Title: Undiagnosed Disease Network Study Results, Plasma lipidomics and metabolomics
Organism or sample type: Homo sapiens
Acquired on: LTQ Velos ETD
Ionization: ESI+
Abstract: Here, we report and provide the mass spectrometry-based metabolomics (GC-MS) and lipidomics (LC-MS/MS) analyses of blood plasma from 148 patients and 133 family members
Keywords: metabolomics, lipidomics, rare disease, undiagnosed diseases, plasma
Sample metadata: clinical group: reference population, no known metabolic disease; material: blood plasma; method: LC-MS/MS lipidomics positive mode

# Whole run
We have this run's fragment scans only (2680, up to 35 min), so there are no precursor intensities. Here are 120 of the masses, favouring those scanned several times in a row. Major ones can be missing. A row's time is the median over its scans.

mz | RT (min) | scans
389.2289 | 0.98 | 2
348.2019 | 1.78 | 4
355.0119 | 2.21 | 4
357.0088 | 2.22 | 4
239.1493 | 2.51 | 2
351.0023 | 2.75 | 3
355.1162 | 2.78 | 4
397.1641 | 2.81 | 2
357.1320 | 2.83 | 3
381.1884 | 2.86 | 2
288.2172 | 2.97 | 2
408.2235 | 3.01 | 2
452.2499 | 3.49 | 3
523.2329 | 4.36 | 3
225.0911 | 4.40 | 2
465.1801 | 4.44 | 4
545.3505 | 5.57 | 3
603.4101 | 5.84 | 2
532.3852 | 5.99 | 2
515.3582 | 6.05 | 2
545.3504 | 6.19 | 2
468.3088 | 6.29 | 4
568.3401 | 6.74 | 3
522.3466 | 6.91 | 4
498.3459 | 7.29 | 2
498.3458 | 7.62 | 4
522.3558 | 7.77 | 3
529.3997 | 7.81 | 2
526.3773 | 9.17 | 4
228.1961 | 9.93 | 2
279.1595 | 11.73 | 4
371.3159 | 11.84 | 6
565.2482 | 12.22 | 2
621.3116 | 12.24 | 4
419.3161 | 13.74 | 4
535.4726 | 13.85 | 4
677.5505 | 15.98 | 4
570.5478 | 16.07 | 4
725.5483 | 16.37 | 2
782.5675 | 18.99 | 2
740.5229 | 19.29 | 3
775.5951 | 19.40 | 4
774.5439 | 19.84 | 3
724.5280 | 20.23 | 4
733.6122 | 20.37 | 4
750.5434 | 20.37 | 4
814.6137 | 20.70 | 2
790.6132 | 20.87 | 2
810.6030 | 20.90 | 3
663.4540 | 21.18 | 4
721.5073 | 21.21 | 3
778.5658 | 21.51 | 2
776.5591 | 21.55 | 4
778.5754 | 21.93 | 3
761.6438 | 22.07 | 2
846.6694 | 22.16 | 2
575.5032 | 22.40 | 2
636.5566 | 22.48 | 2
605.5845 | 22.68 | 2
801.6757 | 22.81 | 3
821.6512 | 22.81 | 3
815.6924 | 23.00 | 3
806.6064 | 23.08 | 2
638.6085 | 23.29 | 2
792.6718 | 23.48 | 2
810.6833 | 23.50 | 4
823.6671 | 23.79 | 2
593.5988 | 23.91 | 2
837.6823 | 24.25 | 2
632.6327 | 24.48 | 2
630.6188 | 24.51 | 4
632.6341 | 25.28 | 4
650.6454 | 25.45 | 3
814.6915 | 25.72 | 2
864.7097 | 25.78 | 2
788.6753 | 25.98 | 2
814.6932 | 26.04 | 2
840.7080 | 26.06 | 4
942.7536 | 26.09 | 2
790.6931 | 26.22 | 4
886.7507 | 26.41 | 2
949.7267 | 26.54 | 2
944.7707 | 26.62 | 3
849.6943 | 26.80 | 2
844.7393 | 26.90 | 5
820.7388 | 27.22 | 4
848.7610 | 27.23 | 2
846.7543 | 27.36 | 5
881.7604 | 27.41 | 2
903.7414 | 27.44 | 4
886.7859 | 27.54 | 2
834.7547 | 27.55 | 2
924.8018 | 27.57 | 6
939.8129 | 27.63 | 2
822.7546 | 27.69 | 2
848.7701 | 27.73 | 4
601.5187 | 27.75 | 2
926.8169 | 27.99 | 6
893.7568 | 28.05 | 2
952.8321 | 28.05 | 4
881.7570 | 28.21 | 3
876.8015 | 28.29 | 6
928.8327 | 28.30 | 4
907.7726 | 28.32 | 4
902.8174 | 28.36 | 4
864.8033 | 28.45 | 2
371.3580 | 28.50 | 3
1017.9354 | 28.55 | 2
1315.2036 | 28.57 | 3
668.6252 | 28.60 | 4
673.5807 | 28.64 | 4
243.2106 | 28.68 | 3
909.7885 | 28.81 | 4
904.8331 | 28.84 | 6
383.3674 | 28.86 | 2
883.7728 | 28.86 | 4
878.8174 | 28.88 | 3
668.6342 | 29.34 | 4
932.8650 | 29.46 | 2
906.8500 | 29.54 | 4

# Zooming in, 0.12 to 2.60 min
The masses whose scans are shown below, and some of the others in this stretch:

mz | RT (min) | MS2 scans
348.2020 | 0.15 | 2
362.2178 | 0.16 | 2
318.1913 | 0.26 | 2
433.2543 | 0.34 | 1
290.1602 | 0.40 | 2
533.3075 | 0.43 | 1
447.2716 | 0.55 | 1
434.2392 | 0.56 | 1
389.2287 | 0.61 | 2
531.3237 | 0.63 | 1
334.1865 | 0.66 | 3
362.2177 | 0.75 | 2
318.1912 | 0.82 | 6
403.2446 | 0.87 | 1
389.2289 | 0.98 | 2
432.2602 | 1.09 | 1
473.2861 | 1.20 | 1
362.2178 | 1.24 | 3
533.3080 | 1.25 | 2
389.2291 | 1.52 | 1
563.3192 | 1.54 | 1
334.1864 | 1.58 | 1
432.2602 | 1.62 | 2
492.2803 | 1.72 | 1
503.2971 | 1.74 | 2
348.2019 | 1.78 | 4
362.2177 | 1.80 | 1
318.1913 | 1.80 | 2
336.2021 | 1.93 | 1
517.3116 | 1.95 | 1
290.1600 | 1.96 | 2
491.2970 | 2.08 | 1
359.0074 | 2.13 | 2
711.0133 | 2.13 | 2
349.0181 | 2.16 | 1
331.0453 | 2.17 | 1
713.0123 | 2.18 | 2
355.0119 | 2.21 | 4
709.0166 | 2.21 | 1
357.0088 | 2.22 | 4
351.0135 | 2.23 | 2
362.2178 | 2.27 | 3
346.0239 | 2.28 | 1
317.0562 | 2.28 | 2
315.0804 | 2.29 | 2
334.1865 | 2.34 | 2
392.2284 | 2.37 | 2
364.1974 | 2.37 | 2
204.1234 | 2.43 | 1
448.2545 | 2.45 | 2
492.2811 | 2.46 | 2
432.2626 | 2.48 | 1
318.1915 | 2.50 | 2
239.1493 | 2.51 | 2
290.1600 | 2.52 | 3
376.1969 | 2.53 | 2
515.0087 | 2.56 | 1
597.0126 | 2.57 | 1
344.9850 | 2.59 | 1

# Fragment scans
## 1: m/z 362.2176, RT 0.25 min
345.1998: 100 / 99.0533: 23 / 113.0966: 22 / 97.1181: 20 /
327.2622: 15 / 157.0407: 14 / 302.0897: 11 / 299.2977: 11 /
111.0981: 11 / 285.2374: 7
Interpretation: The ion is C17H32NO7+. This scan alone may not settle the call. Some main peaks are unassigned, so the spectrum may be mixed.

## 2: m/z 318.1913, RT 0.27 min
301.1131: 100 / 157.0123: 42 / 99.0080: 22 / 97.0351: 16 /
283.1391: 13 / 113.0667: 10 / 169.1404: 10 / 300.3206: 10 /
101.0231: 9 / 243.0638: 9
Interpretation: The ion is C15H28NO6+. This scan alone may not settle the call. Some main peaks are unassigned, so the spectrum may be mixed.

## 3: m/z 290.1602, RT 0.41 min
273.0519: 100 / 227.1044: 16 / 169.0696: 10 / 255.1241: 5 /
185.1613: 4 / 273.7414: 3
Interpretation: The ion is C13H24NO6+. This scan alone may not settle the call. Some main peaks are unassigned, so the spectrum may be mixed.

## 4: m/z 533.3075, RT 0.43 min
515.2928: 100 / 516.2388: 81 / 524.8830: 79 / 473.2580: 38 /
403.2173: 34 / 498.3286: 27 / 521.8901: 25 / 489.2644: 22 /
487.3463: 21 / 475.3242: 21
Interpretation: Tentative composition C28H46NaO8+. This scan alone may not settle the call. Some main peaks are unassigned, so the spectrum may be mixed.

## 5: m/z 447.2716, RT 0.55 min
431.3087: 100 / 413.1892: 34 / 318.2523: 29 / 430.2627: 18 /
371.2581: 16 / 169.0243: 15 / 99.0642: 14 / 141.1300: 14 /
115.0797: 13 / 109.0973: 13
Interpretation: Tentative composition C24H40NaO6+. Some main peaks are unassigned, so the spectrum may be mixed.

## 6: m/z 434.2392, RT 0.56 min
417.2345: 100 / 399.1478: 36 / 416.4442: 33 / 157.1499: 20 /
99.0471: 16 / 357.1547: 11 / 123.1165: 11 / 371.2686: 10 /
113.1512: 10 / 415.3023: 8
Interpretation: Tentative composition C20H36NO9+.

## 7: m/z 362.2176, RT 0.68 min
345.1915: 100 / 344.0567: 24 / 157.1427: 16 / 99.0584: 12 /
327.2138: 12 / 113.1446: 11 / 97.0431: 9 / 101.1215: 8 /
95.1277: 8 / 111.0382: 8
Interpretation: Ion C17H32NO7+, likely [M+NH4]+ of C17H28O7; structure open. This scan alone may not settle the call.
Peak assignments:
  345.1915: C17H29O7+ loss of NH3

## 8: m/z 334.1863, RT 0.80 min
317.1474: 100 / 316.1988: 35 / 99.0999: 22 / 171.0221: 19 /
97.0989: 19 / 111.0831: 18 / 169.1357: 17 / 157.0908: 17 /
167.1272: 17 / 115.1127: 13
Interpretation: Tentative composition C15H28NO7+. This scan alone may not settle the call. Some main peaks are unassigned, so the spectrum may be mixed.

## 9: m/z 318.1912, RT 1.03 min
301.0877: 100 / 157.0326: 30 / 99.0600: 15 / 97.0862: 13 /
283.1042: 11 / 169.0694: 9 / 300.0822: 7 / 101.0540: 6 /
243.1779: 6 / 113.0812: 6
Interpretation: Tentative composition C15H28NO6+. This scan alone may not settle the call. Some main peaks are unassigned, so the spectrum may be mixed.

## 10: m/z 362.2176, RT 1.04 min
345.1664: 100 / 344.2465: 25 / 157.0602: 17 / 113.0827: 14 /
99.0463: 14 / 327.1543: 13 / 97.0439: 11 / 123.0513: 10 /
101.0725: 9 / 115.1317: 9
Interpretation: The ion is C17H32NO7+. This scan alone may not settle the call. Some main peaks are unassigned, so the spectrum may be mixed.

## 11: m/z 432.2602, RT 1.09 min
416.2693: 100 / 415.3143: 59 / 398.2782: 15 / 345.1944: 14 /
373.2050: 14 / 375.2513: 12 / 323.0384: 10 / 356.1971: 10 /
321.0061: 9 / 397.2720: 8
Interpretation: Tentative composition C22H34N5O4+. This scan alone may not settle the call.

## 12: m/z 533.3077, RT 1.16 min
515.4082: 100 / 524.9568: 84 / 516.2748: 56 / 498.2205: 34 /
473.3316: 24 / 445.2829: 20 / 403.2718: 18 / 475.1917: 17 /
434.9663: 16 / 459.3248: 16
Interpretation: Tentative composition C28H46NaO8+. This scan alone may not settle the call. Some main peaks are unassigned, so the spectrum may be mixed.

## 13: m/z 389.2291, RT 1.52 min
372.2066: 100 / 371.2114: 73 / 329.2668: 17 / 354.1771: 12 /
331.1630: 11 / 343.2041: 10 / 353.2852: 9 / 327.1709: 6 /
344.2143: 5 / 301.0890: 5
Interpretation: Tentative composition C21H34NaO5+. This scan alone may not settle the call.

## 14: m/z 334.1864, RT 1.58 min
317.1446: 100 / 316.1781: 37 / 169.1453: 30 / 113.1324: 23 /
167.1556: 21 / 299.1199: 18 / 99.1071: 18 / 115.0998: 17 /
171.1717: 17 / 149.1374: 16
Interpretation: Fragments with one fitting formula: 113.1324 C8H17+.

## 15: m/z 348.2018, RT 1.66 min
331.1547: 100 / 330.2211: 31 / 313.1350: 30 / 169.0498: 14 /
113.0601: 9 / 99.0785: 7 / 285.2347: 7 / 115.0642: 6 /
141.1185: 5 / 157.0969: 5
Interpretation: Tentative composition C16H30NO7+. This scan alone may not settle the call. Some main peaks are unassigned, so the spectrum may be mixed.

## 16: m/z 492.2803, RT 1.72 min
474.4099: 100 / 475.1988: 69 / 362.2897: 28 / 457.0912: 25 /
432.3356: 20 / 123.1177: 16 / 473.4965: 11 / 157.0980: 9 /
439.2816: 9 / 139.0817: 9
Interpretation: The ion is C23H42NO10+. This scan alone may not settle the call. Some main peaks are unassigned, so the spectrum may be mixed.

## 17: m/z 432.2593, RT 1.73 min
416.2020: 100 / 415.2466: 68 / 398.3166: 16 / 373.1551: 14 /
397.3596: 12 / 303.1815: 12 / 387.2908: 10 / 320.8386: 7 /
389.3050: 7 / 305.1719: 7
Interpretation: Tentative composition C21H38NO8+. This scan alone may not settle the call. Some main peaks are unassigned, so the spectrum may be mixed.

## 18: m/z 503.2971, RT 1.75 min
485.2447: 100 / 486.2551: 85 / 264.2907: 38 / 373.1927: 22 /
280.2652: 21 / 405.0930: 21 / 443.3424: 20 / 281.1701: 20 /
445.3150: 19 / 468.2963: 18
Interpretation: Tentative composition C27H44NaO7+. This scan alone may not settle the call.

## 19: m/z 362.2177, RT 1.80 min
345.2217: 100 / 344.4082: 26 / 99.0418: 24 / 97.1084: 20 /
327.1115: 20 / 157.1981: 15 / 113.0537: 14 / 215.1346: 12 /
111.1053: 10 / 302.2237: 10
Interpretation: The ion is C17H32NO7+. This scan alone may not settle the call. Some main peaks are unassigned, so the spectrum may be mixed.

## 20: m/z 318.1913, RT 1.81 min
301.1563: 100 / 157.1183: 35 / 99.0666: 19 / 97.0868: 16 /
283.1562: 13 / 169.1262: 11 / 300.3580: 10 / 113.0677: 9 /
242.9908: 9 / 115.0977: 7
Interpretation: The ion is C15H28NO6+. This scan alone may not settle the call. Some main peaks are unassigned, so the spectrum may be mixed.

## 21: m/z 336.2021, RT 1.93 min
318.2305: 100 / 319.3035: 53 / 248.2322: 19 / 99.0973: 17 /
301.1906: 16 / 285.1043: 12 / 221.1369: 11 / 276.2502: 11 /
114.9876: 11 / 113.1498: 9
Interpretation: Tentative composition C15H30NO7+. This ion alone may not settle the call. Some main peaks are unassigned, so the spectrum may be mixed.

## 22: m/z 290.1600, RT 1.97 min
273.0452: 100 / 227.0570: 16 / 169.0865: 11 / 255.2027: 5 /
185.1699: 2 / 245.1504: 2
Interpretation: The ion is C13H24NO6+. This scan alone may not settle the call. Some main peaks are unassigned, so the spectrum may be mixed.

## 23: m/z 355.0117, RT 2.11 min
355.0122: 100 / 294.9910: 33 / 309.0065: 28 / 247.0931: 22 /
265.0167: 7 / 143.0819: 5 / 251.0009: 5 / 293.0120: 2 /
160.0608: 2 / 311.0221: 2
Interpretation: Neutral losses: CH2O2 to 309.0065, C2H4O2 to 294.9910. Fragments with one fitting formula: 143.0819 C6H11N2O2+.

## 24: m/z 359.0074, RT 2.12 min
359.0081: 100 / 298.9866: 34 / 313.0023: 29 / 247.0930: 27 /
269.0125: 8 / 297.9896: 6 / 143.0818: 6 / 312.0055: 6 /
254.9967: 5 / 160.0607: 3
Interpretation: Neutral losses: CH2O2 to 313.0023, C2H4O2 to 298.9866. Fragments with one fitting formula: 143.0818 C6H11N2O2+.

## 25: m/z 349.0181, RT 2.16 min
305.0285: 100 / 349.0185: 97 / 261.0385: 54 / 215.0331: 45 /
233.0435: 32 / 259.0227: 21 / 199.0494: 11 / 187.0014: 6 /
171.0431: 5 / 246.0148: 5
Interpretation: Neutral losses: CO2 to 305.0285. Candidate ion formulas, none certain: C9H10N4O9P+, score 0.27.

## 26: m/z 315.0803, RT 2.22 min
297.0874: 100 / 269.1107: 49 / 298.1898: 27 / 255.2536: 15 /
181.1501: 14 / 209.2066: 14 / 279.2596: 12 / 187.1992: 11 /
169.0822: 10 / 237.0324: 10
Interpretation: Tentative composition C10H16N2NaO8+. This ion alone may not settle the call. Some main peaks are unassigned, so the spectrum may be mixed.

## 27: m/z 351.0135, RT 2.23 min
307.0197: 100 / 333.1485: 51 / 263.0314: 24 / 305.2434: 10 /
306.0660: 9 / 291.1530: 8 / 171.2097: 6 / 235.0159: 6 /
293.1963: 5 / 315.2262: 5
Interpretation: Likely iron adduct ion: FeC12H16O7Na+. This scan alone may not settle the call.

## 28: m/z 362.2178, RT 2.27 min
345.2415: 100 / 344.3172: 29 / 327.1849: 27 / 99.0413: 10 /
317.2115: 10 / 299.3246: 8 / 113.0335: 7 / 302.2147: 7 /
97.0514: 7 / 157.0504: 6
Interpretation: The ion is C17H32NO7+. This scan alone may not settle the call. Some main peaks are unassigned, so the spectrum may be mixed.

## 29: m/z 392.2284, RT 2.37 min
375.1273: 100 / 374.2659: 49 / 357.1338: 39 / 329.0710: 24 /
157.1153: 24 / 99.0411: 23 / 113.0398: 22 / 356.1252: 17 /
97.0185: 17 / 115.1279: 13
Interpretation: Tentative composition C18H34NO8+. This scan alone may not settle the call. Some main peaks are unassigned, so the spectrum may be mixed.

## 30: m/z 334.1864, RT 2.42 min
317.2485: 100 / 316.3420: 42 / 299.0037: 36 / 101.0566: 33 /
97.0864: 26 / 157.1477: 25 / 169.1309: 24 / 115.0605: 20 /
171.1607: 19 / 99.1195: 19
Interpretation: The ion is C15H28NO7+. This scan alone may not settle the call. Some main peaks are unassigned, so the spectrum may be mixed.

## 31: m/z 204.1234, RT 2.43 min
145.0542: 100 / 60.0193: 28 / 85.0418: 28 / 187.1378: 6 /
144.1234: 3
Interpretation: Tentative composition C9H18NO4+. Some main peaks are unassigned, so the spectrum may be mixed.

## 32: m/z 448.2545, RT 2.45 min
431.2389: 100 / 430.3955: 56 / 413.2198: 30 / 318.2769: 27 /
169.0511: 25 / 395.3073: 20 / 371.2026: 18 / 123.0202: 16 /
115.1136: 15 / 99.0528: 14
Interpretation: Fragments with one fitting formula: 169.0511 C9H5N4+.

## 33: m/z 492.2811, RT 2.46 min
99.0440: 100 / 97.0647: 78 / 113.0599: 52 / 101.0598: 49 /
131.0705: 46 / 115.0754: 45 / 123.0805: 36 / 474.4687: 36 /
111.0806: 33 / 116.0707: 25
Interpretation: The ion is C23H42NO10+.
Peak assignments:
  131.0705: C6H11O3+
  123.0805: C8H11O+
  115.0754: C6H11O2+
  113.0599: C6H9O2+
  111.0806: C7H11O+
  101.0598: C5H9O2+
  99.0440: C5H7O2+
  97.0647: C6H9O+

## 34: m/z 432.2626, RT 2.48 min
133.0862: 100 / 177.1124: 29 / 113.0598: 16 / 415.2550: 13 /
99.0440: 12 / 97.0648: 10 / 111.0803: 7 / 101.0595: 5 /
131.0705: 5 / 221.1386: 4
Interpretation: Fragments with one fitting formula: 133.0862 C6H13O3+, 113.0598 C6H9O2+, 111.0803 C7H11O+, 101.0595 C5H9O2+, 99.0440 C5H7O2+, 97.0648 C6H9O+. Possible markers: 133.0862 (polyethylene glycol unit).

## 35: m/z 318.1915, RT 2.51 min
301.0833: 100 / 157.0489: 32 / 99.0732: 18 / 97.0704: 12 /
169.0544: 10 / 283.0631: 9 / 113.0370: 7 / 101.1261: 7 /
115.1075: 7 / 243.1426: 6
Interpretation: The ion is C15H28NO6+. This scan alone may not settle the call. Some main peaks are unassigned, so the spectrum may be mixed.

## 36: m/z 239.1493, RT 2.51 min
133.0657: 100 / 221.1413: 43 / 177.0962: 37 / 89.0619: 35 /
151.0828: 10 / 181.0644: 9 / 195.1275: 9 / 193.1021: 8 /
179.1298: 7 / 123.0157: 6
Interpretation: The ion is C10H23O6+. This scan alone may not settle the call. Some main peaks are unassigned, so the spectrum may be mixed.

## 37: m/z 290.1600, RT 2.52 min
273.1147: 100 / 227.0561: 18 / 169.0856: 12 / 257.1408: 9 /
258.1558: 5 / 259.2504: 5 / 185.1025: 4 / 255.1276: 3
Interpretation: The ion is C13H24NO6+. This scan alone may not settle the call. Some main peaks are unassigned, so the spectrum may be mixed.

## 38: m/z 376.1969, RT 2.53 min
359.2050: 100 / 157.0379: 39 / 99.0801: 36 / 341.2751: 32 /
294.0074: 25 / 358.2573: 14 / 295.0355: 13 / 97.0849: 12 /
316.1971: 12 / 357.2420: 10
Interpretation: The ion is C17H30NO8+. This scan alone may not settle the call. Some main peaks are unassigned, so the spectrum may be mixed.

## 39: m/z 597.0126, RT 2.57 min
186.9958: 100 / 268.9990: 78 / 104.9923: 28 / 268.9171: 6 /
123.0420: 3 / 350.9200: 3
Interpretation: Likely salt cluster ion: C14H21O14Na8+.

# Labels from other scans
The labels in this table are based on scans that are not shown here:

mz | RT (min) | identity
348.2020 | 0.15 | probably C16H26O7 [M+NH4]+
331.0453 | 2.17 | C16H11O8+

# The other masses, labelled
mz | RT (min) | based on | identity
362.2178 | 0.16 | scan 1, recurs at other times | probably C17H32NO7+ (the spectrum may be mixed) (perhaps background, or a peak's tail)
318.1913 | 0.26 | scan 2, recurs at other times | probably C15H28NO6+ (the spectrum may be mixed) (perhaps background, or a peak's tail)
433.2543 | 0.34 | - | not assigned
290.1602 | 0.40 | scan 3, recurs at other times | probably C13H24NO6+ (the spectrum may be mixed) (perhaps background, or a peak's tail)
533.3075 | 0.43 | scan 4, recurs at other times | tentatively C28H46NaO8+ (the spectrum may be mixed) (perhaps background, or a peak's tail)
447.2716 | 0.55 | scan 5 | tentatively C24H40NaO6+ (the spectrum may be mixed)
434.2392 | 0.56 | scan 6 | tentatively C20H36NO9+
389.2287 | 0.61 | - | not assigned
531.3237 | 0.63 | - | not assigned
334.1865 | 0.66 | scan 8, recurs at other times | tentatively C15H28NO7+ (the spectrum may be mixed) (perhaps background, or a peak's tail)
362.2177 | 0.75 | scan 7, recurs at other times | probably C17H28O7 [M+NH4]+ (perhaps background, or a peak's tail)
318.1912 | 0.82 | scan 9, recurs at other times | tentatively C15H28NO6+ (the spectrum may be mixed) (perhaps background, or a peak's tail)
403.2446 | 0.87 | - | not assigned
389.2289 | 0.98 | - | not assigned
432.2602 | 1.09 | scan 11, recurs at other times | tentatively C22H34N5O4+ (perhaps background, or a peak's tail)
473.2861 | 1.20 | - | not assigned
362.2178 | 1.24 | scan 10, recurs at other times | probably C17H32NO7+ (the spectrum may be mixed) (perhaps background, or a peak's tail)
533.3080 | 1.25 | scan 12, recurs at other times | tentatively C28H46NaO8+ (the spectrum may be mixed) (perhaps background, or a peak's tail)
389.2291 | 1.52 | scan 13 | tentatively C21H34NaO5+
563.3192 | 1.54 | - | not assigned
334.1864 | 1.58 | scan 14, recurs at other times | not assigned (perhaps background, or a peak's tail)
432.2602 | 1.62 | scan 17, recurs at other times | tentatively C21H38NO8+ (the spectrum may be mixed) (perhaps background, or a peak's tail)
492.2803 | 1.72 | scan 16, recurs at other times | probably C23H42NO10+ (the spectrum may be mixed) (perhaps background, or a peak's tail)
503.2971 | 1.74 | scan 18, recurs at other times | tentatively C27H44NaO7+ (perhaps background, or a peak's tail)
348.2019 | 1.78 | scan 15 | tentatively C16H30NO7+ (the spectrum may be mixed)
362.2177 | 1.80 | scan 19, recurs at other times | probably C17H32NO7+ (the spectrum may be mixed) (perhaps background, or a peak's tail)
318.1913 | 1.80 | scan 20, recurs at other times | probably C15H28NO6+ (the spectrum may be mixed) (perhaps background, or a peak's tail)
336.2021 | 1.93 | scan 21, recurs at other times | tentatively C15H30NO7+ (the spectrum may be mixed) (perhaps background, or a peak's tail)
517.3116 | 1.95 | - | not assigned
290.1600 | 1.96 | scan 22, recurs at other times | probably C13H24NO6+ (the spectrum may be mixed) (perhaps background, or a peak's tail)
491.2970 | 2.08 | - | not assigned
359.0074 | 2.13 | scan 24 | not assigned
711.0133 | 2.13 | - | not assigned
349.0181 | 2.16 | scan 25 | not assigned
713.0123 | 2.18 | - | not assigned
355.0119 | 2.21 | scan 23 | not assigned
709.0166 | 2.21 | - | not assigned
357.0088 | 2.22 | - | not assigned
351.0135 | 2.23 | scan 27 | probably an iron adduct ion
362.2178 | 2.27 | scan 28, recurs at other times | probably C17H32NO7+ (the spectrum may be mixed) (perhaps background, or a peak's tail)
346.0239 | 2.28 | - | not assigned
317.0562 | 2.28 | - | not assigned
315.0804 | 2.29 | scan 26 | tentatively C10H16N2NaO8+ (the spectrum may be mixed)
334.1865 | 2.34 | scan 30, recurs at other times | probably C15H28NO7+ (the spectrum may be mixed) (perhaps background, or a peak's tail)
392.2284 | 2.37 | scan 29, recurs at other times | tentatively C18H34NO8+ (the spectrum may be mixed) (perhaps background, or a peak's tail)
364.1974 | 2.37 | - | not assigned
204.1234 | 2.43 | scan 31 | tentatively C9H18NO4+ (the spectrum may be mixed)
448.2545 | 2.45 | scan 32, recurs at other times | not assigned (perhaps background, or a peak's tail)
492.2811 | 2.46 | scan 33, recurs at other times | C23H42NO10+ (perhaps background, or a peak's tail)
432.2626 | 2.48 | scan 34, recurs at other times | not assigned (perhaps background, or a peak's tail)
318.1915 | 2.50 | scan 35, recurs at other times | probably C15H28NO6+ (the spectrum may be mixed) (perhaps background, or a peak's tail)
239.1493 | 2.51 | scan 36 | probably C10H23O6+ (the spectrum may be mixed)
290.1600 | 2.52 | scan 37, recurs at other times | probably C13H24NO6+ (the spectrum may be mixed) (perhaps background, or a peak's tail)
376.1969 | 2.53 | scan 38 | probably C17H30NO8+ (the spectrum may be mixed)
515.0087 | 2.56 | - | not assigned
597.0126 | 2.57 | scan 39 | probably a salt cluster ion
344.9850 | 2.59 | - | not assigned